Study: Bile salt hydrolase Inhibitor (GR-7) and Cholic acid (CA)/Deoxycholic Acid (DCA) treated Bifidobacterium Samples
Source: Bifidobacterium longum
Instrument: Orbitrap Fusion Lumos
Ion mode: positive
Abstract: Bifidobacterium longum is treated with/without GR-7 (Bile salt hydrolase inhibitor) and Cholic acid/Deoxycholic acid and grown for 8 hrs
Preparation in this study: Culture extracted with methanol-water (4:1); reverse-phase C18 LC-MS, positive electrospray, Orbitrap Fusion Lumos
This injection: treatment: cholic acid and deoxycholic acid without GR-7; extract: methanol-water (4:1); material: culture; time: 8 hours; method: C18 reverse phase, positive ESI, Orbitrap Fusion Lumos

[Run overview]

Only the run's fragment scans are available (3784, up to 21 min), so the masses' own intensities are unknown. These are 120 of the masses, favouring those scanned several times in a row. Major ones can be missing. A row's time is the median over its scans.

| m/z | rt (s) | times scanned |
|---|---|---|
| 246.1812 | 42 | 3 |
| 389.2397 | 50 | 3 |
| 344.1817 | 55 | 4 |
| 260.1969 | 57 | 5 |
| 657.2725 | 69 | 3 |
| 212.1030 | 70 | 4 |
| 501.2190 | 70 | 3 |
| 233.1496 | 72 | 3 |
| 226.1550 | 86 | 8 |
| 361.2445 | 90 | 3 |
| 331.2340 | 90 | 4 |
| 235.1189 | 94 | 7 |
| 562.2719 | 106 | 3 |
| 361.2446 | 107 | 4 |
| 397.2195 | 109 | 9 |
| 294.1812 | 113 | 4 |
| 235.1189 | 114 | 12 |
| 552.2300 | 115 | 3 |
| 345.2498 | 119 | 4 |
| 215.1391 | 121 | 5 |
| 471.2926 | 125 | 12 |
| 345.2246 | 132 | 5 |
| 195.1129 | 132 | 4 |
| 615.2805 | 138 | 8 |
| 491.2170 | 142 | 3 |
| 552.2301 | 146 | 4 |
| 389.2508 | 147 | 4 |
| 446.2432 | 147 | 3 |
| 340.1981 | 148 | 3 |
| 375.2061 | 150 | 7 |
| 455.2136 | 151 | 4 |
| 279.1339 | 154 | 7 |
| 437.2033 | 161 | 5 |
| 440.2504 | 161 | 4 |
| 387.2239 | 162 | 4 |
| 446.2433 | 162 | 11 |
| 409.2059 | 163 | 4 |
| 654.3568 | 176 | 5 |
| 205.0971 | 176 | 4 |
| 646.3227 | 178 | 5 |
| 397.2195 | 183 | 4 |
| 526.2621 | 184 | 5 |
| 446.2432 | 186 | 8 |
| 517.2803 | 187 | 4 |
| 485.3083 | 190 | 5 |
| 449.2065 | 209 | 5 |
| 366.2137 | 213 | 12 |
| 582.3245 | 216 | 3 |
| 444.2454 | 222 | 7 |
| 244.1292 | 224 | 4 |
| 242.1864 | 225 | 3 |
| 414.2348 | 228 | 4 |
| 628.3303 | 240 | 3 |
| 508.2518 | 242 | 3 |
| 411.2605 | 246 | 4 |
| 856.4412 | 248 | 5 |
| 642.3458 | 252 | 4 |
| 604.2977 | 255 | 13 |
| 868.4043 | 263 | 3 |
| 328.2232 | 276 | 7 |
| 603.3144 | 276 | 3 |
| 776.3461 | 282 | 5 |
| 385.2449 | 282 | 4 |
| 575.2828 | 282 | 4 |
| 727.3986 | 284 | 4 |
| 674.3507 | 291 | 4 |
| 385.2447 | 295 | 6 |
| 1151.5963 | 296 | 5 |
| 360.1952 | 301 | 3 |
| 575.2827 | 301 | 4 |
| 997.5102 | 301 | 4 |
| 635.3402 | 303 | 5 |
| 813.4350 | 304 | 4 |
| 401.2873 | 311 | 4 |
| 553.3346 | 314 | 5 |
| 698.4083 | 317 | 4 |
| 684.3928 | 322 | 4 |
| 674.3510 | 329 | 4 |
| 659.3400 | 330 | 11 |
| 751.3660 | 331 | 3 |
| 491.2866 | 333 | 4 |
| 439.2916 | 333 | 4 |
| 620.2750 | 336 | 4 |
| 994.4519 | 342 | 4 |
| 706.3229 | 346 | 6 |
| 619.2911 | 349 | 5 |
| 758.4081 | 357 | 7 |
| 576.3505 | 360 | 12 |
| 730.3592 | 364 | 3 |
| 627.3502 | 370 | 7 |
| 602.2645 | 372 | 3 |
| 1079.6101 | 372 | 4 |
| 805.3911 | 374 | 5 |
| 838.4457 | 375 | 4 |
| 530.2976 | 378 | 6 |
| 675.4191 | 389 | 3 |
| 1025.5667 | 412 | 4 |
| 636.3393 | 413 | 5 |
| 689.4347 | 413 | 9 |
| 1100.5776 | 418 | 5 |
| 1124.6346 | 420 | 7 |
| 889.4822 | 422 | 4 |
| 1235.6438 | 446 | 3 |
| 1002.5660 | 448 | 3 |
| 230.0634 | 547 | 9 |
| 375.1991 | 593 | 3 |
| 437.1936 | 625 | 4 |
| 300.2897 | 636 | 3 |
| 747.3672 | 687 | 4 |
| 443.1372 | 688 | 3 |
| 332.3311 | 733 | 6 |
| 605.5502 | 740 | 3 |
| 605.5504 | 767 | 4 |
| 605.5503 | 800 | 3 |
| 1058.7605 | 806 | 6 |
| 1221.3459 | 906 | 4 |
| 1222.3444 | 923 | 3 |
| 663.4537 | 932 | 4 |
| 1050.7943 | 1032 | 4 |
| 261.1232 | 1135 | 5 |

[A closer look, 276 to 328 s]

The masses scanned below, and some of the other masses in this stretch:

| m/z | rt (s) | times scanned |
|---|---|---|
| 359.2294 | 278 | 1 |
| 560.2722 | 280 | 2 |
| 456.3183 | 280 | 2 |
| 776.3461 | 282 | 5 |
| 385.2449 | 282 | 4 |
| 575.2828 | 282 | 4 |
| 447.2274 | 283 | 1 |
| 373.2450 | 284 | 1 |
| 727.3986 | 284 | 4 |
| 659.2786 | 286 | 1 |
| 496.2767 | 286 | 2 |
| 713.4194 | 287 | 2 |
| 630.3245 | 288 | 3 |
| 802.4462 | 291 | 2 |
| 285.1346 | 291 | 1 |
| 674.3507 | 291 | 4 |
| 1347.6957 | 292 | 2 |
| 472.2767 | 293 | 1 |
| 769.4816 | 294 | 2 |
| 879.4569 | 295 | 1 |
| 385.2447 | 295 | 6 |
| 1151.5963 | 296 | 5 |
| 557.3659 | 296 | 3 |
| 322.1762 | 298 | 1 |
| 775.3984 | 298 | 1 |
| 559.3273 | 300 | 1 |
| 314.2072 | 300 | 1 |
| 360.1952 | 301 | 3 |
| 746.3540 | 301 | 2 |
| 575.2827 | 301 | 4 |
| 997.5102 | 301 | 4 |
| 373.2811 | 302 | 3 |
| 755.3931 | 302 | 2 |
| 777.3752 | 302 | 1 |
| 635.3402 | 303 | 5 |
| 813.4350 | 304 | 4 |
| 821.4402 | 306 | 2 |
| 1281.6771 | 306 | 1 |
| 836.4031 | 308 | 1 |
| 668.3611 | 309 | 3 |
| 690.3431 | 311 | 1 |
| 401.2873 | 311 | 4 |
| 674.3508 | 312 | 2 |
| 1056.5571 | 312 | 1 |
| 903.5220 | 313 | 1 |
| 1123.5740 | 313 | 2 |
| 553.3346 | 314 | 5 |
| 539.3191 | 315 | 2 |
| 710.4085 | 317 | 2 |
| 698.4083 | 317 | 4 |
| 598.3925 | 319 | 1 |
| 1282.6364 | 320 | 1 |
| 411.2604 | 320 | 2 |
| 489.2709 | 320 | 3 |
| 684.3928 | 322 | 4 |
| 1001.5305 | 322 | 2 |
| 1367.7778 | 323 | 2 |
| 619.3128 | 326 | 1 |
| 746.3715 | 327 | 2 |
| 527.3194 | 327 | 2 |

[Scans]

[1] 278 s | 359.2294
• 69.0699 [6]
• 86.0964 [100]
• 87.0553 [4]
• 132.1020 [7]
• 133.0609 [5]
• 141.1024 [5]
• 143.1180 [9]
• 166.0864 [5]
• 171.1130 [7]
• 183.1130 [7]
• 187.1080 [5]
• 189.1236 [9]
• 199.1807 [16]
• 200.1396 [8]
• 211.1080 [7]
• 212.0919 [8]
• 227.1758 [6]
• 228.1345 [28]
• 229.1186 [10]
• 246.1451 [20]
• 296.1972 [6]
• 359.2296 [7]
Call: [M+H]+ of C16H30N4O5; a weak lead is Leu-Asn-Ile, CCC(C)C(NC(=O)C(CC(N)=O)NC(=O)C(N)CC(C)C)C(=O)O or something close to it. (p = 0.52).
Fragment ions: 69.0699 C5H9+; 86.0964 C5H12N+; 87.0553 C3H7N2O+; 132.1020 C6H14NO2+; 133.0609 C4H9N2O3+; 141.1024 C7H13N2O+; 143.1180 C7H15N2O+; 166.0864 C9H12NO2+ (C7H19N3O3 lost); 171.1130 C8H15N2O2+ (C8H16N2O3 lost); 183.1130 C9H15N2O2+ (C7H16N2O3 lost); 187.1080 C8H15N2O3+ (C8H16N2O2 lost); 189.1236 C8H17N2O3+ (C8H14N2O2 lost); 199.1807 C11H23N2O+ (C5H8N2O4 lost); 200.1396 C9H18N3O2+ (C7H13NO3 lost); 211.1080 C10H15N2O3+ (C6H16N2O2 lost); 212.0919 C10H14NO4+ (C6H17N3O lost); 227.1758 C12H23N2O2+ (C4H8N2O3 lost); 228.1345 C10H18N3O3+ (C6H13NO2 lost); 229.1186 C10H17N2O4+ (C6H14N2O lost); 246.1451 C10H20N3O4+ (C6H11NO lost); 296.1972 C15H26N3O3+ (CH5NO2 lost); 359.2296 precursor
Structure candidates for C16H30N4O5 [M+H]+, most likely first: Leu-Asn-Ile, CCC(C)C(NC(=O)C(CC(N)=O)NC(=O)C(N)CC(C)C)C(=O)O 17%; Ile-Asn-Ile, CCC(C)C(N)C(=O)NC(CC(N)=O)C(=O)NC(C(=O)O)C(C)CC 12%; Ile-Asn-Leu, CCC(C)C(N)C(=O)NC(CC(N)=O)C(=O)NC(CC(C)C)C(=O)O 7%; Leu-Asn-Leu, CC(C)CC(N)C(=O)NC(CC(N)=O)C(=O)NC(CC(C)C)C(=O)O 6%; something else 58%

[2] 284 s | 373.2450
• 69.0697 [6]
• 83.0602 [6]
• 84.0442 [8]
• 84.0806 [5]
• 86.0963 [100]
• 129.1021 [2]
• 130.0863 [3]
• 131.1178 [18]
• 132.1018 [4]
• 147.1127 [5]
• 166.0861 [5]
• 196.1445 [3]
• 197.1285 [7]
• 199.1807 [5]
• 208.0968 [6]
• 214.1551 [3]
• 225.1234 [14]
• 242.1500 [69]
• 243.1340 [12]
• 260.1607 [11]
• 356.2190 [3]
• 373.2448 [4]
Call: [M+H]+ of C17H32N4O5; a weak lead is Gln-Leu-Ile, CCC(C)C(NC(=O)C(CC(C)C)NC(=O)C(N)CCC(N)=O)C(=O)O or something close to it. (p = 0.51).
Fragment ions: 69.0697 C5H9+; 83.0602 C4H7N2+; 84.0442 C4H6NO+; 84.0806 C5H10N+; 86.0963 C5H12N+; 131.1178 C6H15N2O+; 132.1018 C6H14NO2+; 147.1127 C6H15N2O2+; 166.0861 C9H12NO2+; 197.1285 C10H17N2O2+ (C7H16N2O3 lost); 199.1807 C11H23N2O+ (C6H10N2O4 lost); 225.1234 C11H17N2O3+ (C6H16N2O2 lost); 242.1500 C11H20N3O3+ (C6H13NO2 lost); 243.1340 C11H19N2O4+ (C6H14N2O lost); 260.1607 C11H22N3O4+ (C6H11NO lost); 373.2448 precursor

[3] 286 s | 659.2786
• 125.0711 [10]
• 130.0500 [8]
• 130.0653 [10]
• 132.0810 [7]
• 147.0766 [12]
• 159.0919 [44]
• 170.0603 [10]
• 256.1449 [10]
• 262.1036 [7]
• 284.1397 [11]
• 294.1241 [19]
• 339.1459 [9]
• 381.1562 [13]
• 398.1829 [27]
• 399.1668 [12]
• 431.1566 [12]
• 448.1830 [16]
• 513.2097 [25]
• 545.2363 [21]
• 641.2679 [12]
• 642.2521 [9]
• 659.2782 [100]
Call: [M+H]+ of C29H38N8O10; probably NC(=O)CCC(NC(=O)C(CC(=O)O)NC(=O)C(Cc1c[nH]c2ccccc12)NC(=O)C1CCCN1C(=O)C(N)CC(N)=O)C(=O)O or a near isomer. (p = 0.72). Likely class: Polypeptides.
Fragment ions: 125.0711 C6H9N2O+; 130.0500 C5H8NO3+; 130.0653 C9H8N+; 132.0810 C9H10N+; 147.0766 C5H11N2O3+; 159.0919 C10H11N2+; 170.0603 C11H8NO+; 256.1449 C15H18N3O+; 284.1397 C16H18N3O2+; 294.1241 C17H16N3O2+; 339.1459 C20H21NO4+•; 381.1562 C20H21N4O4+; 399.1668 C20H23N4O5+; 431.1566 C20H23N4O7+; 448.1830 C20H26N5O7+; 513.2097 C24H29N6O7+ (C5H10N2O3 lost); 641.2679 C29H37N8O9+ (H2O lost); 642.2521 C29H36N7O10+ (NH3 lost); 659.2782 precursor

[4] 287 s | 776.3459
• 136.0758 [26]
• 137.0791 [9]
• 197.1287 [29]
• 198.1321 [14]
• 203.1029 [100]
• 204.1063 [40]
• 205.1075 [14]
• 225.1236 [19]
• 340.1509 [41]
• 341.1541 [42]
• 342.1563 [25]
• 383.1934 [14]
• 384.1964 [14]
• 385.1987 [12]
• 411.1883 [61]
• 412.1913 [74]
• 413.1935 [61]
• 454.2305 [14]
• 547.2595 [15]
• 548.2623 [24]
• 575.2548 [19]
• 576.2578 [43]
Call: Likely formula C35H49N7O13 ([M+H]+, ion C35H50N7O13+). (p = 0.89).
Fragment ions: 136.0758 C8H10NO+; 197.1287 C10H17N2O2+; 225.1236 C11H17N2O3+; 341.1541 C24H21O2+; 342.1563 C17H20N5O3+; 383.1934 C19H29NO7+•; 385.1987 C19H25N6O3+; 411.1883 C20H29NO8+•; 413.1935 C20H25N6O4+; 547.2595 C23H39N4O11+; 575.2548 C24H39N4O12+

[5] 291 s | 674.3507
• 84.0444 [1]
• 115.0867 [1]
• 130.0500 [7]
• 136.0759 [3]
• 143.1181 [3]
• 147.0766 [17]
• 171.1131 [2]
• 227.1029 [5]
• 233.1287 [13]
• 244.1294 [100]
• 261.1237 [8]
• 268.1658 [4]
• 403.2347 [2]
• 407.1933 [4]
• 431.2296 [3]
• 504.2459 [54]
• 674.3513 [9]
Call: [M+H]+ of C32H47N7O9; a weak lead is CC(N)C(=O)NC(C(=O)N1CCCC1C(=O)NC(Cc1ccc(O)cc1)C(=O)N1CCCC1C(=O)NC(CCC(N)=O)C(=O)O)C(C)C or something close to it. (p = 0.52).
Fragment ions: 130.0500 C5H8NO3+; 147.0766 C5H11N2O3+; 233.1287 C13H17N2O2+; 261.1237 C14H17N2O3+; 674.3513 precursor

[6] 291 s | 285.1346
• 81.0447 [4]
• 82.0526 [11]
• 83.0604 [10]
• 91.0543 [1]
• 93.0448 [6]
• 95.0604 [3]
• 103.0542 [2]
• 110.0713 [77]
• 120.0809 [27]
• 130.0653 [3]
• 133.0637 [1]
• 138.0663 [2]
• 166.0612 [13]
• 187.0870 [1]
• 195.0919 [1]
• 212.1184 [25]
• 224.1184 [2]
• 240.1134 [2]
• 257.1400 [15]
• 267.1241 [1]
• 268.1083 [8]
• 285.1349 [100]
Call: [M+H]+ of C15H16N4O2; probably CYCLO(-HIS-PHE), O=C1NC(Cc2cnc[nH]2)C(=O)NC1Cc1ccccc1 or a near isomer. (p = 0.71). Likely class: Carboxylic acids and derivatives.
Fragment ions: 81.0447 C4H5N2+; 83.0604 C4H7N2+; 93.0448 C5H5N2+ (C10H12N2O2 lost); 95.0604 C5H7N2+ (C10H10N2O2 lost); 110.0713 C5H8N3+ (C10H9NO2 lost); 120.0809 C8H10N+ (C7H7N3O2 lost); 130.0653 C9H8N+ (C6H9N3O2 lost); 166.0612 C7H8N3O2+ (C8H9N lost); 212.1184 C13H14N3+ (C2H3NO2 lost); 257.1400 C14H17N4O+ (CO lost); 268.1083 C15H14N3O2+ (NH3 lost); 285.1349 precursor

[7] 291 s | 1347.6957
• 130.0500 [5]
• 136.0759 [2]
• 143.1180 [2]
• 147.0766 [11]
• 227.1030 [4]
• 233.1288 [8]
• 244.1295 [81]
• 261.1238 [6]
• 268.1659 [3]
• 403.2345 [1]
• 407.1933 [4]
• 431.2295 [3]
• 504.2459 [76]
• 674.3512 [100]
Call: Elutes with scan 5, and the two masses fit one molecule, C32H47N7O9, as [M+H]+ there and [2M+H]+ here. The ion is then C64H95N14O18+.
Fragment ions: 130.0500 C5H8NO3+; 147.0766 C5H11N2O3+; 233.1288 C13H17N2O2+; 261.1238 C14H17N2O3+

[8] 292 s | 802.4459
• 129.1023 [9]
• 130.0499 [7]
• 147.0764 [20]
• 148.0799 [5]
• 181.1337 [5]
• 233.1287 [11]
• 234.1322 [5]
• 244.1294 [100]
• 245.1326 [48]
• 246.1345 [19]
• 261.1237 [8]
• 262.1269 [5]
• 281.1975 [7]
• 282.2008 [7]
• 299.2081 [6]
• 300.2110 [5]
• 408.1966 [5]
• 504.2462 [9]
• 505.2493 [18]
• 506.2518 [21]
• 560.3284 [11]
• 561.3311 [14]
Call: [M+H]+ of C38H59N9O10; a weak lead is CC(NC(=O)C(N)CCCCN)C(=O)NC(C(=O)N1CCCC1C(=O)NC(Cc1ccc(O)cc1)C(=O)N1CCCC1C(=O)NC(CCC(N)=O)C(=O)O)C(C)C or something close to it. (p = 0.50). Likely class: Carboxylic acids and derivatives.
Fragment ions: 129.1023 C6H13N2O+; 130.0499 C5H8NO3+; 147.0764 C5H11N2O3+; 181.1337 C10H17N2O+; 233.1287 C13H17N2O2+; 261.1237 C14H17N2O3+; 281.1975 C14H25N4O2+; 299.2081 C14H27N4O3+; 505.2493 C21H37N4O10+
Structure candidates for C38H59N9O10 [M+H]+, most likely first: CC(NC(=O)C(N)CCCCN)C(=O)NC(C(=O)N1CCCC1C(=O)NC(Cc1ccc(O)cc1)C(=O)N1CCCC1C(=O)NC(CCC(N)=O)C(=O)O)C(C)C 18%; something else 82%

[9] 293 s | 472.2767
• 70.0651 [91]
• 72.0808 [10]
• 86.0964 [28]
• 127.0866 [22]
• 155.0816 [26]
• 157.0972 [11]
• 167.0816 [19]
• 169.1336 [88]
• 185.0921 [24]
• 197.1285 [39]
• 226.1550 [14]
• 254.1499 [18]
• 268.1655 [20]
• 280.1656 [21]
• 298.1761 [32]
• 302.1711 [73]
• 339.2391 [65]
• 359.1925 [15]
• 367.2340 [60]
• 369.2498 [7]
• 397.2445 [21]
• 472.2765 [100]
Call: Likely formula C21H37N5O7 ([M+H]+, ion C21H38N5O7+). (p = 0.89). Likely class: Polypeptides.
Fragment ions: 70.0651 C4H8N+; 72.0808 C4H10N+; 86.0964 C5H12N+; 127.0866 C6H11N2O+; 155.0816 C7H11N2O2+; 157.0972 C7H13N2O2+; 167.0816 C8H11N2O2+; 169.1336 C9H17N2O+; 185.0921 C8H13N2O3+; 197.1285 C10H17N2O2+; 226.1550 C11H20N3O2+; 254.1499 C12H20N3O3+; 268.1655 C13H22N3O3+; 280.1656 C14H22N3O3+ (C7H16N2O4 lost); 298.1761 C14H24N3O4+ (C7H14N2O3 lost); 302.1711 C13H24N3O5+ (C8H14N2O2 lost); 339.2391 C17H31N4O3+ (C4H7NO4 lost); 359.1925 C15H27N4O6+ (C6H11NO lost); 367.2340 C18H31N4O4+ (C3H7NO3 lost); 369.2498 C18H33N4O4+ (C3H5NO3 lost); 397.2445 C19H33N4O5+ (C2H5NO2 lost); 472.2765 precursor
Structure candidates for C21H37N5O7 [M+H]+, most likely first: CC(C)CC(N)C(=O)NCC(=O)N1CCCC1C(=O)NC(C(=O)NC(CO)C(=O)O)C(C)C (in silico) 5%; CCC(C)C(N)C(=O)NCC(=O)N1CCCC1C(=O)NC(C(=O)NC(CO)C(=O)O)C(C)C (in silico) 5%; something else 90%

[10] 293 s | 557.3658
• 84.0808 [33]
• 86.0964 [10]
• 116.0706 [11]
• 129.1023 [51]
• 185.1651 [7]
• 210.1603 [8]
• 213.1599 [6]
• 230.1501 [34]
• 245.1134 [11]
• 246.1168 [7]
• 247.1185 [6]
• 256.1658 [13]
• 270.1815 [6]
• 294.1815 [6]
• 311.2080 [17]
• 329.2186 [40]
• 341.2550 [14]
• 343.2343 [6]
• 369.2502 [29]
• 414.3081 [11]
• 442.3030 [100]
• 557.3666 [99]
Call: [M+H]+ of C26H48N6O7; a weak lead is CCC(C)C(NC(=O)C(NC(=O)C(CCCCN)NC(=O)C(N)C(C)O)C(C)C)C(=O)N1CCCC1C(=O)O or something close to it. (p = 0.51).
Fragment ions: 84.0808 C5H10N+; 86.0964 C5H12N+; 116.0706 C5H10NO2+; 129.1023 C6H13N2O+; 185.1651 C10H21N2O+; 210.1603 C11H20N3O+; 213.1599 C11H21N2O2+; 230.1501 C10H20N3O3+; 247.1185 C12H15N4O2+; 256.1658 C12H22N3O3+; 270.1815 C13H24N3O3+; 294.1815 C15H24N3O3+; 311.2080 C15H27N4O3+; 329.2186 C15H29N4O4+; 341.2550 C17H33N4O3+; 343.2343 C16H31N4O4+; 369.2502 C18H33N4O4+ (C8H16N2O3 lost); 557.3666 precursor
Structure candidates for C26H48N6O7 [M+H]+, most likely first: CCC(C)C(NC(=O)C(NC(=O)C(CCCCN)NC(=O)C(N)C(C)O)C(C)C)C(=O)N1CCCC1C(=O)O 14%; something else 86%

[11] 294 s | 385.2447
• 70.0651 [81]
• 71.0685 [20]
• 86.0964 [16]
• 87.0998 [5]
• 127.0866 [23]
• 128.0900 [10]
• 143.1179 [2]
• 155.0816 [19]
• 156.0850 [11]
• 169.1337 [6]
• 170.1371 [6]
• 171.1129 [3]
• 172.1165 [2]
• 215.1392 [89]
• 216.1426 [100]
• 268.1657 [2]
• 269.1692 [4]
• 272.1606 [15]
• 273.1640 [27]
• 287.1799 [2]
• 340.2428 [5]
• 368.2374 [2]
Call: Likely formula C18H32N4O5 ([M+H]+, ion C18H33N4O5+). (p = 1.00). Likely class: Polypeptides.
Fragment ions: 70.0651 C4H8N+; 86.0964 C5H12N+; 127.0866 C6H11N2O+; 155.0816 C7H11N2O2+; 169.1337 C9H17N2O+; 215.1392 C10H19N2O3+ (C8H14N2O2 lost); 272.1606 C12H22N3O4+ (C6H11NO lost)
Structure candidates for C18H32N4O5 [M+H]+, most likely first: CC(C)CC(N)C(=O)NCC(=O)N1CCCC1C(=O)NC(C(=O)O)C(C)C (in silico) 6%; CCC(C)C(N)C(=O)NCC(=O)N1CCCC1C(=O)NC(C(=O)O)C(C)C (in silico) 4%; something else 90%

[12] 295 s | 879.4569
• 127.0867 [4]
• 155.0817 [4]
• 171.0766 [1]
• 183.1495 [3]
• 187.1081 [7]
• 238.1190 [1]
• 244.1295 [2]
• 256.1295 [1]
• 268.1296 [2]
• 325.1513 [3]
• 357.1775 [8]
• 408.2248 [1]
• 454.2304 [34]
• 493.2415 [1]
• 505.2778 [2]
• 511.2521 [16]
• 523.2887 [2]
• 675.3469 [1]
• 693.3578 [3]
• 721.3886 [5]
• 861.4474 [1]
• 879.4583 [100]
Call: By mass alone: 155.0817 C7H11N2O2+, 127.0867 C6H11N2O+.

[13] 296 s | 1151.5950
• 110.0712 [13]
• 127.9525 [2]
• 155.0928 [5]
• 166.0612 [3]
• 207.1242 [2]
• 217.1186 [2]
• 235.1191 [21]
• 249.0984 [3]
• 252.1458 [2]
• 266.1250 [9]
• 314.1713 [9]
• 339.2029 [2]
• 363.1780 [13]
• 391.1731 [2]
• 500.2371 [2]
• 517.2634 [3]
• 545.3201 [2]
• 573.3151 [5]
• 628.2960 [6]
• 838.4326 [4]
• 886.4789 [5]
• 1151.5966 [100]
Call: By mass alone: 155.0928 C6H11N4O+, 110.0712 C5H8N3+. Commonly read as 110.0712 (histidine immonium), though other structures fit.

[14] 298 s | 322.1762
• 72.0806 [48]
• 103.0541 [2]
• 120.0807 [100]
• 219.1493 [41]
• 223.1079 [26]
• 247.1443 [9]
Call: [M+H]+ of C16H23N3O4; probably Val-Phe-Gly, CC(C)C(N)C(=O)NC(Cc1ccccc1)C(=O)NCC(=O)O or a near isomer. (p = 0.73). Likely class: Polypeptides.
Fragment ions: 72.0806 C4H10N+; 120.0807 C8H10N+; 219.1493 C13H19N2O+ (C3H5NO3 lost); 223.1079 C11H15N2O3+ (C5H9NO lost); 247.1443 C14H19N2O2+ (C2H5NO2 lost)

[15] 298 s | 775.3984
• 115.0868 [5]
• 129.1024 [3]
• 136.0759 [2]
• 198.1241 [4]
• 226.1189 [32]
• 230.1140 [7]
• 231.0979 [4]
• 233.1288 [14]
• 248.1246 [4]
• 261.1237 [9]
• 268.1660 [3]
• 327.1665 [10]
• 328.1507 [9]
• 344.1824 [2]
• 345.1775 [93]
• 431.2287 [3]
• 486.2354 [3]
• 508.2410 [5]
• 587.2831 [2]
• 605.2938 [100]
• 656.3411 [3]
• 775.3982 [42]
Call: Likely formula C36H54N8O11 ([M+H]+, ion C36H55N8O11+). (p = 0.90). Likely class: Carboxylic acids and derivatives.
Fragment ions: 115.0868 C5H11N2O+; 198.1241 C9H16N3O2+; 226.1189 C10H16N3O3+; 233.1288 C13H17N2O2+; 261.1237 C14H17N2O3+; 775.3982 precursor

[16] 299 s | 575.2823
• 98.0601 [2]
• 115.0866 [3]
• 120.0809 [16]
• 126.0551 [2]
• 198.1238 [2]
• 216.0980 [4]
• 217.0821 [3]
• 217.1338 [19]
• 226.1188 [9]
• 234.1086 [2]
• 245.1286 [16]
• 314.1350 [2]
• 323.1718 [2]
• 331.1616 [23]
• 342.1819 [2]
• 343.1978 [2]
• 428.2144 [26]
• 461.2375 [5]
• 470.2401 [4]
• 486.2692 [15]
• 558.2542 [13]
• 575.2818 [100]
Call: [M+H]+ of C27H38N6O8; probably NC(=O)CCC(NC(=O)C1CCCN1C(=O)C1CCCN1C(=O)C(N)Cc1ccccc1)C(=O)NC(CO)C(=O)O or a near isomer. (p = 0.76). Likely class: Polypeptides.
Fragment ions: 98.0601 C5H8NO+; 115.0866 C5H11N2O+; 120.0809 C8H10N+; 126.0551 C6H8NO2+; 198.1238 C9H16N3O2+; 216.0980 C8H14N3O4+; 217.1338 C13H17N2O+; 226.1188 C10H16N3O3+; 234.1086 C8H16N3O5+; 245.1286 C14H17N2O2+; 314.1350 C13H20N3O6+; 323.1718 C15H23N4O4+; 331.1616 C13H23N4O6+; 343.1978 C15H27N4O5+; 428.2144 C18H30N5O7+ (C9H9NO lost); 470.2401 C24H32N5O5+ (C3H7NO3 lost); 486.2692 C25H36N5O5+ (C2H3NO3 lost); 558.2542 C27H36N5O8+ (NH3 lost); 575.2818 precursor

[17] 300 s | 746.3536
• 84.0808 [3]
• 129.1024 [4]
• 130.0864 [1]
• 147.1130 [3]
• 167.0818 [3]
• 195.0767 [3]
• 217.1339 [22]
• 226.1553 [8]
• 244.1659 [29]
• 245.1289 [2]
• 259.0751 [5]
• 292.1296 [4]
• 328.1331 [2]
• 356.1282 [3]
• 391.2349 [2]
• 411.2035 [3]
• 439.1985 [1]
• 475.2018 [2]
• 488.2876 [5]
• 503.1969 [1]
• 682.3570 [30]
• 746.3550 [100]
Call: Likely formula C35H51N7O9S ([M+H]+, ion C35H52N7O9S+). (p = 0.95). Likely class: Polypeptides.
Fragment ions: 84.0808 C5H10N+; 129.1024 C6H13N2O+; 130.0864 C6H12NO2+; 147.1130 C6H15N2O2+; 167.0818 C8H11N2O2+; 195.0767 C9H11N2O3+; 217.1339 C13H17N2O+; 226.1553 C11H20N3O2+; 244.1659 C11H22N3O3+; 245.1289 C14H17N2O2+; 746.3550 precursor
Structure candidates for C35H51N7O9S [M+H]+, most likely first: CS(=O)CCC(NC(=O)C1CCC(=O)N1)C(=O)N1CCCC1C(=O)NC(Cc1ccccc1)C(=O)N1CCCC1C(=O)NC(CCCCN)C(=O)O (in silico) 21%; something else 79%

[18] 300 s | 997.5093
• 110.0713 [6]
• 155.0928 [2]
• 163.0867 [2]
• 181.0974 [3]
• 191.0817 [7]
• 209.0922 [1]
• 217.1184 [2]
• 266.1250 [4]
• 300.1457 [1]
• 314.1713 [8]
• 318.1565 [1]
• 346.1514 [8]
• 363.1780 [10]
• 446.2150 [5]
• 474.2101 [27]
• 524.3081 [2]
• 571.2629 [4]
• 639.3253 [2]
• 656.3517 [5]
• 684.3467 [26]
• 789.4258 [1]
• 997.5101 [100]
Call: Likely formula C46H68N12O13 ([M+H]+, ion C46H69N12O13+). (p = 0.71).
Fragment ions: 110.0713 C5H8N3+; 155.0928 C6H11N4O+; 163.0867 C9H11N2O+; 181.0974 C9H13N2O2+; 191.0817 C10H11N2O2+; 209.0922 C10H13N2O3+; 266.1250 C11H16N5O3+; 300.1457 C15H18N5O2+; 318.1565 C15H20N5O3+; 446.2150 C20H28N7O5+; 474.2101 C21H28N7O6+; 997.5101 precursor
Structure candidates for C46H68N12O13 [M+H]+, most likely first: CC(C)CC(NC(=O)C1CCCN1C(=O)C(CCC(N)=O)NC(=O)C(Cc1cnc[nH]1)NC(=O)C1CCCN1C(=O)C1CCC(=O)N1)C(=O)N1CCCC1C(=O)N1CCCC1C(=O)NC(C(=O)O)C(C)O (in silico) 8%; CCC(C)C(NC(=O)C1CCCN1C(=O)C(CCC(N)=O)NC(=O)C(Cc1cnc[nH]1)NC(=O)C1CCCN1C(=O)C1CCC(=O)N1)C(=O)N1CCCC1C(=O)N1CCCC1C(=O)NC(C(=O)O)C(C)O (in silico) 3%; something else 89%

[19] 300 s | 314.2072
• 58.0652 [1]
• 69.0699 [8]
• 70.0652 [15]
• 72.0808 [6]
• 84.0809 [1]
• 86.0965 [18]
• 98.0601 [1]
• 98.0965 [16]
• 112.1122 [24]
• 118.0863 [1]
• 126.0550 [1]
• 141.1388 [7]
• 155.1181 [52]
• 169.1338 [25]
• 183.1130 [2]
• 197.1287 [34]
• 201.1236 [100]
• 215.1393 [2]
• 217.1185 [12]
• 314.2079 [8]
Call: Likely formula C15H27N3O4 ([M+H]+, ion C15H28N3O4+). (p = 0.77). Likely class: Carboxylic acids and derivatives.
Fragment ions: 69.0699 C5H9+; 70.0652 C4H8N+; 72.0808 C4H10N+; 86.0965 C5H12N+; 98.0965 C6H12N+; 112.1122 C7H14N+; 141.1388 C8H17N2+ (C7H11NO4 lost); 155.1181 C8H15N2O+ (C7H13NO3 lost); 169.1338 C9H17N2O+ (C6H11NO3 lost); 197.1287 C10H17N2O2+ (C5H11NO2 lost); 201.1236 C9H17N2O3+ (C6H11NO lost); 217.1185 C9H17N2O4+ (C6H11N lost); 314.2079 precursor

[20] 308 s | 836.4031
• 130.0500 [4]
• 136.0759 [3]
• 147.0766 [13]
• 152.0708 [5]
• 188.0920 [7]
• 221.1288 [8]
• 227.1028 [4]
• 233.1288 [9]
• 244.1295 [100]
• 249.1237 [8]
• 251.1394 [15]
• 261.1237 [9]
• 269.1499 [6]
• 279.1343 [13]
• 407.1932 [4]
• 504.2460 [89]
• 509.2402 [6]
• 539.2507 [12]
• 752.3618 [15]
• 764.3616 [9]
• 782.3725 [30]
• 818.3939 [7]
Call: Mass differences fit 3 H2O to 782.3725. By mass alone: 147.0766 C5H11N2O3+.

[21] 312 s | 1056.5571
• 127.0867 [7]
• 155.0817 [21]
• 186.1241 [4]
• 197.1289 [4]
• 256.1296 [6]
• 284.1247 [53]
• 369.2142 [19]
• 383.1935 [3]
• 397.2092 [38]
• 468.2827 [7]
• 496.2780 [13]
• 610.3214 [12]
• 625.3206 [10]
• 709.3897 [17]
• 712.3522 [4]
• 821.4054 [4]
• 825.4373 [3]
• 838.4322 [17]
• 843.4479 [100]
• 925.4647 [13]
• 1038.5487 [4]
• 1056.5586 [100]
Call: Likely formula C46H77N11O17 ([M+H]+, ion C46H78N11O17+). (p = 0.82).
Fragment ions: 127.0867 C6H11N2O+; 155.0817 C7H11N2O2+; 186.1241 C8H16N3O2+; 369.2142 C18H25N8O+; 397.2092 C19H25N8O2+; 468.2827 C23H34N9O2+; 496.2780 C24H34N9O3+; 625.3206 C29H41N10O6+; 1056.5586 precursor

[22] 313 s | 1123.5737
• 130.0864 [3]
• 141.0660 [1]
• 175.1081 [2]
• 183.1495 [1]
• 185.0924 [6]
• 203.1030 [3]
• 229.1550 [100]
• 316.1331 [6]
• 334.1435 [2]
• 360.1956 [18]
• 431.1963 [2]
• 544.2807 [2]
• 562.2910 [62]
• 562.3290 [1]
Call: Tentative composition C48H87N10O16S2+. (p = 0.72).
Fragment ions: 229.1550 C11H21N2O3+

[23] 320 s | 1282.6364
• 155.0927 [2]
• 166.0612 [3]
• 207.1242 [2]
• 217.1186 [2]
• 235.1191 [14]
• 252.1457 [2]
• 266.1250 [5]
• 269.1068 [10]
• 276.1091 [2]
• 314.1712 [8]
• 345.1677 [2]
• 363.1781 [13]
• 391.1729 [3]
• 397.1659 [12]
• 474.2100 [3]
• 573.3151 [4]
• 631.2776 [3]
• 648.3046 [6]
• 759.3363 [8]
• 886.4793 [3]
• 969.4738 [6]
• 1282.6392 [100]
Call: By mass alone: 155.0927 C6H11N4O+.

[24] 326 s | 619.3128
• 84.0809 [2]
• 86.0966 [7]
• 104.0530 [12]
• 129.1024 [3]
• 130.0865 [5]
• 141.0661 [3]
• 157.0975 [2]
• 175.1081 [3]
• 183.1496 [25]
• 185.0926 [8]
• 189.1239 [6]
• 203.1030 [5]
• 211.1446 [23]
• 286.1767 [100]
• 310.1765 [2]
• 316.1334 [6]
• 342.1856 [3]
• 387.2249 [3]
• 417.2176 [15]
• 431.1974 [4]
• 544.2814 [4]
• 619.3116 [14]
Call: Likely formula C26H46N6O9S ([M+H]+, ion C26H47N6O9S+). (p = 0.88). Likely class: Polypeptides.
Fragment ions: 86.0966 C5H12N+; 104.0530 C4H10NS+; 130.0865 C6H12NO2+; 183.1496 C10H19N2O+; 185.0926 C8H13N2O3+; 189.1239 C8H17N2O3+; 211.1446 C11H19N2O2+; 286.1767 C13H24N3O4+; 417.2176 C20H35NO6S+•; 619.3116 precursor

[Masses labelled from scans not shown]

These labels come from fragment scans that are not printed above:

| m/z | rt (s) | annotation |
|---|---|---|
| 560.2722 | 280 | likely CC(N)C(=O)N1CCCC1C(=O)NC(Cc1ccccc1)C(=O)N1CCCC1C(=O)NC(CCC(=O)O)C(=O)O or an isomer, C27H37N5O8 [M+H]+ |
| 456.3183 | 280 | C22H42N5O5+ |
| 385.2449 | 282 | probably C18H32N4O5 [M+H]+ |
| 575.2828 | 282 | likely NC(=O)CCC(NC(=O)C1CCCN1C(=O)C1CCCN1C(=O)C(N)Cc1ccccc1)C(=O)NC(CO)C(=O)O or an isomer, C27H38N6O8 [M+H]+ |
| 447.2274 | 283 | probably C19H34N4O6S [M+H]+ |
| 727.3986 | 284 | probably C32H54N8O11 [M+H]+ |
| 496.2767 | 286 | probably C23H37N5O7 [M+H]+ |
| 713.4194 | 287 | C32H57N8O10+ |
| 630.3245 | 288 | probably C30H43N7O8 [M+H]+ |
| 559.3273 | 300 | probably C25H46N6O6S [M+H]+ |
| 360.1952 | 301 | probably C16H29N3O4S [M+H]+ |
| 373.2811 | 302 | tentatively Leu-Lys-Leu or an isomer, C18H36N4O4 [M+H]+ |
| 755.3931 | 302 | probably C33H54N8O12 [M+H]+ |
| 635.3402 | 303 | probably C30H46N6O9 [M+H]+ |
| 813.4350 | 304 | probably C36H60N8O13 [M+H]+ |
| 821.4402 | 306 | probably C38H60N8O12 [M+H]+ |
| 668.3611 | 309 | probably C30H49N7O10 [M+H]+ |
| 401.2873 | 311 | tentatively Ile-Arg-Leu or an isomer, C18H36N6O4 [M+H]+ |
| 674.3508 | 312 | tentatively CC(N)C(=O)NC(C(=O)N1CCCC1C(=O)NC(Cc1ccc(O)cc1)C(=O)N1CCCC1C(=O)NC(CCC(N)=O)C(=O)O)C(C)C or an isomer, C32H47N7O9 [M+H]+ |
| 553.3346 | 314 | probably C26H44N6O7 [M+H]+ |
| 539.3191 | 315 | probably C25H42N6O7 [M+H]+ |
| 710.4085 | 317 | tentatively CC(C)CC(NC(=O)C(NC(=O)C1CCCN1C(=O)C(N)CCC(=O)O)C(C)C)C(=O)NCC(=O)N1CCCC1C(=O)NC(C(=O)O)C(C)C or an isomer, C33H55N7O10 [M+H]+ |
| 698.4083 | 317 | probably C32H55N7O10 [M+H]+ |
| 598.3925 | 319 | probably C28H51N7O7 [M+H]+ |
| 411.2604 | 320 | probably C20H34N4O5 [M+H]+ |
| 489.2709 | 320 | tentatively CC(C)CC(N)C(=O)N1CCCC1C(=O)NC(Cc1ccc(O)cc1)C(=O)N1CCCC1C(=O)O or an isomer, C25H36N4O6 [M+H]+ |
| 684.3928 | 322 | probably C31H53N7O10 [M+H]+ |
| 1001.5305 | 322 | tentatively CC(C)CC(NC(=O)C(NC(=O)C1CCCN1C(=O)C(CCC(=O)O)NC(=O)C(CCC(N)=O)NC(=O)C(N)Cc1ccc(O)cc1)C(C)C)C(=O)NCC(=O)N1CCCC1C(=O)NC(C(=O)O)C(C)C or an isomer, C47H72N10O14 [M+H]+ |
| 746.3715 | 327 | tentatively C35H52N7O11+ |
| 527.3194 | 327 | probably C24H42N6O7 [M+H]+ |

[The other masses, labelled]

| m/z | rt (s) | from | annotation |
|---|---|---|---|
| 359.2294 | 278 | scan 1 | tentatively Leu-Asn-Ile or an isomer, C16H30N4O5 [M+H]+ |
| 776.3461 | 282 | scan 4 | probably C35H49N7O13 [M+H]+ |
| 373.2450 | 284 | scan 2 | tentatively Gln-Leu-Ile or an isomer, C17H32N4O5 [M+H]+ |
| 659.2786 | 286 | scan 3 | likely NC(=O)CCC(NC(=O)C(CC(=O)O)NC(=O)C(Cc1c[nH]c2ccccc12)NC(=O)C1CCCN1C(=O)C(N)CC(N)=O)C(=O)O or an isomer, C29H38N8O10 [M+H]+ |
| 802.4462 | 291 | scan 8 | tentatively CC(NC(=O)C(N)CCCCN)C(=O)NC(C(=O)N1CCCC1C(=O)NC(Cc1ccc(O)cc1)C(=O)N1CCCC1C(=O)NC(CCC(N)=O)C(=O)O)C(C)C or an isomer, C38H59N9O10 [M+H]+ |
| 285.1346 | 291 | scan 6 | likely CYCLO(-HIS-PHE) or an isomer, C15H16N4O2 [M+H]+ |
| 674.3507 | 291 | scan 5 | tentatively CC(N)C(=O)NC(C(=O)N1CCCC1C(=O)NC(Cc1ccc(O)cc1)C(=O)N1CCCC1C(=O)NC(CCC(N)=O)C(=O)O)C(C)C or an isomer, C32H47N7O9 [M+H]+ |
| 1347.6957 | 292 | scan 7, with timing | probably [2M+H]+ of the molecule that gives 674.3507 (C32H47N7O9) |
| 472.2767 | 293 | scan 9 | probably C21H37N5O7 [M+H]+ |
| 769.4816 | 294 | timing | probably [2M+H]+ of the molecule that gives 385.2447 (C18H32N4O5) |
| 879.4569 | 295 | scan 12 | unassigned |
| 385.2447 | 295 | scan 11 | probably C18H32N4O5 [M+H]+ |
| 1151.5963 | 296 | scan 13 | unassigned |
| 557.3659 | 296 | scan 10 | tentatively CCC(C)C(NC(=O)C(NC(=O)C(CCCCN)NC(=O)C(N)C(C)O)C(C)C)C(=O)N1CCCC1C(=O)O or an isomer, C26H48N6O7 [M+H]+ |
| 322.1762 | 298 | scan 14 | likely Val-Phe-Gly or an isomer, C16H23N3O4 [M+H]+ |
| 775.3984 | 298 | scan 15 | probably C36H54N8O11 [M+H]+ |
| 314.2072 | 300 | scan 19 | probably C15H27N3O4 [M+H]+ |
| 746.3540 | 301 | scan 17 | probably C35H51N7O9S [M+H]+ |
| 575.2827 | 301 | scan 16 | likely NC(=O)CCC(NC(=O)C1CCCN1C(=O)C1CCCN1C(=O)C(N)Cc1ccccc1)C(=O)NC(CO)C(=O)O or an isomer, C27H38N6O8 [M+H]+ |
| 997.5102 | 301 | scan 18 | probably C46H68N12O13 [M+H]+ |
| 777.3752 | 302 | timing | probably [M+Na]+ of the molecule that gives 755.3931 (C33H54N8O12) |
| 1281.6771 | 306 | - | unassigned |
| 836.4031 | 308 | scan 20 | unassigned |
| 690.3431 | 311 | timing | probably [M+Na]+ of the molecule that gives 668.3611 (C30H49N7O10) |
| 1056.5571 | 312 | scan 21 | probably C46H77N11O17 [M+H]+ |
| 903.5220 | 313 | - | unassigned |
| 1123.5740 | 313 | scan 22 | tentatively C48H87N10O16S2+ |
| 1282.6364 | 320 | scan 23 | unassigned |
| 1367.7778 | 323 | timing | probably [2M+H]+ of the molecule that gives 684.3928 (C31H53N7O10) |
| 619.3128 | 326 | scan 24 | probably C26H46N6O9S [M+H]+ |

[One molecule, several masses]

- At 291 s, 2 masses probably come from one molecule, tentatively CC(N)C(=O)NC(C(=O)N1CCCC1C(=O)NC(Cc1ccc(O)cc1)C(=O)N1CCCC1C(=O)NC(CCC(N)=O)C(=O)O)C(C)C or an isomer (C32H47N7O9): 674.3507 [M+H]+ and 1347.6957 [2M+H]+.
- At 295 s, 2 masses probably come from one molecule, C18H32N4O5: 385.2447 [M+H]+ and 769.4816 [2M+H]+.
- At 302 s, 2 masses probably come from one molecule, C33H54N8O12: 755.3931 [M+H]+ and 777.3752 [M+Na]+.
- At 309 s, 2 masses probably come from one molecule, C30H49N7O10: 668.3611 [M+H]+ and 690.3431 [M+Na]+.
- At 322 s, 2 masses probably come from one molecule, C31H53N7O10: 684.3928 [M+H]+ and 1367.7778 [2M+H]+.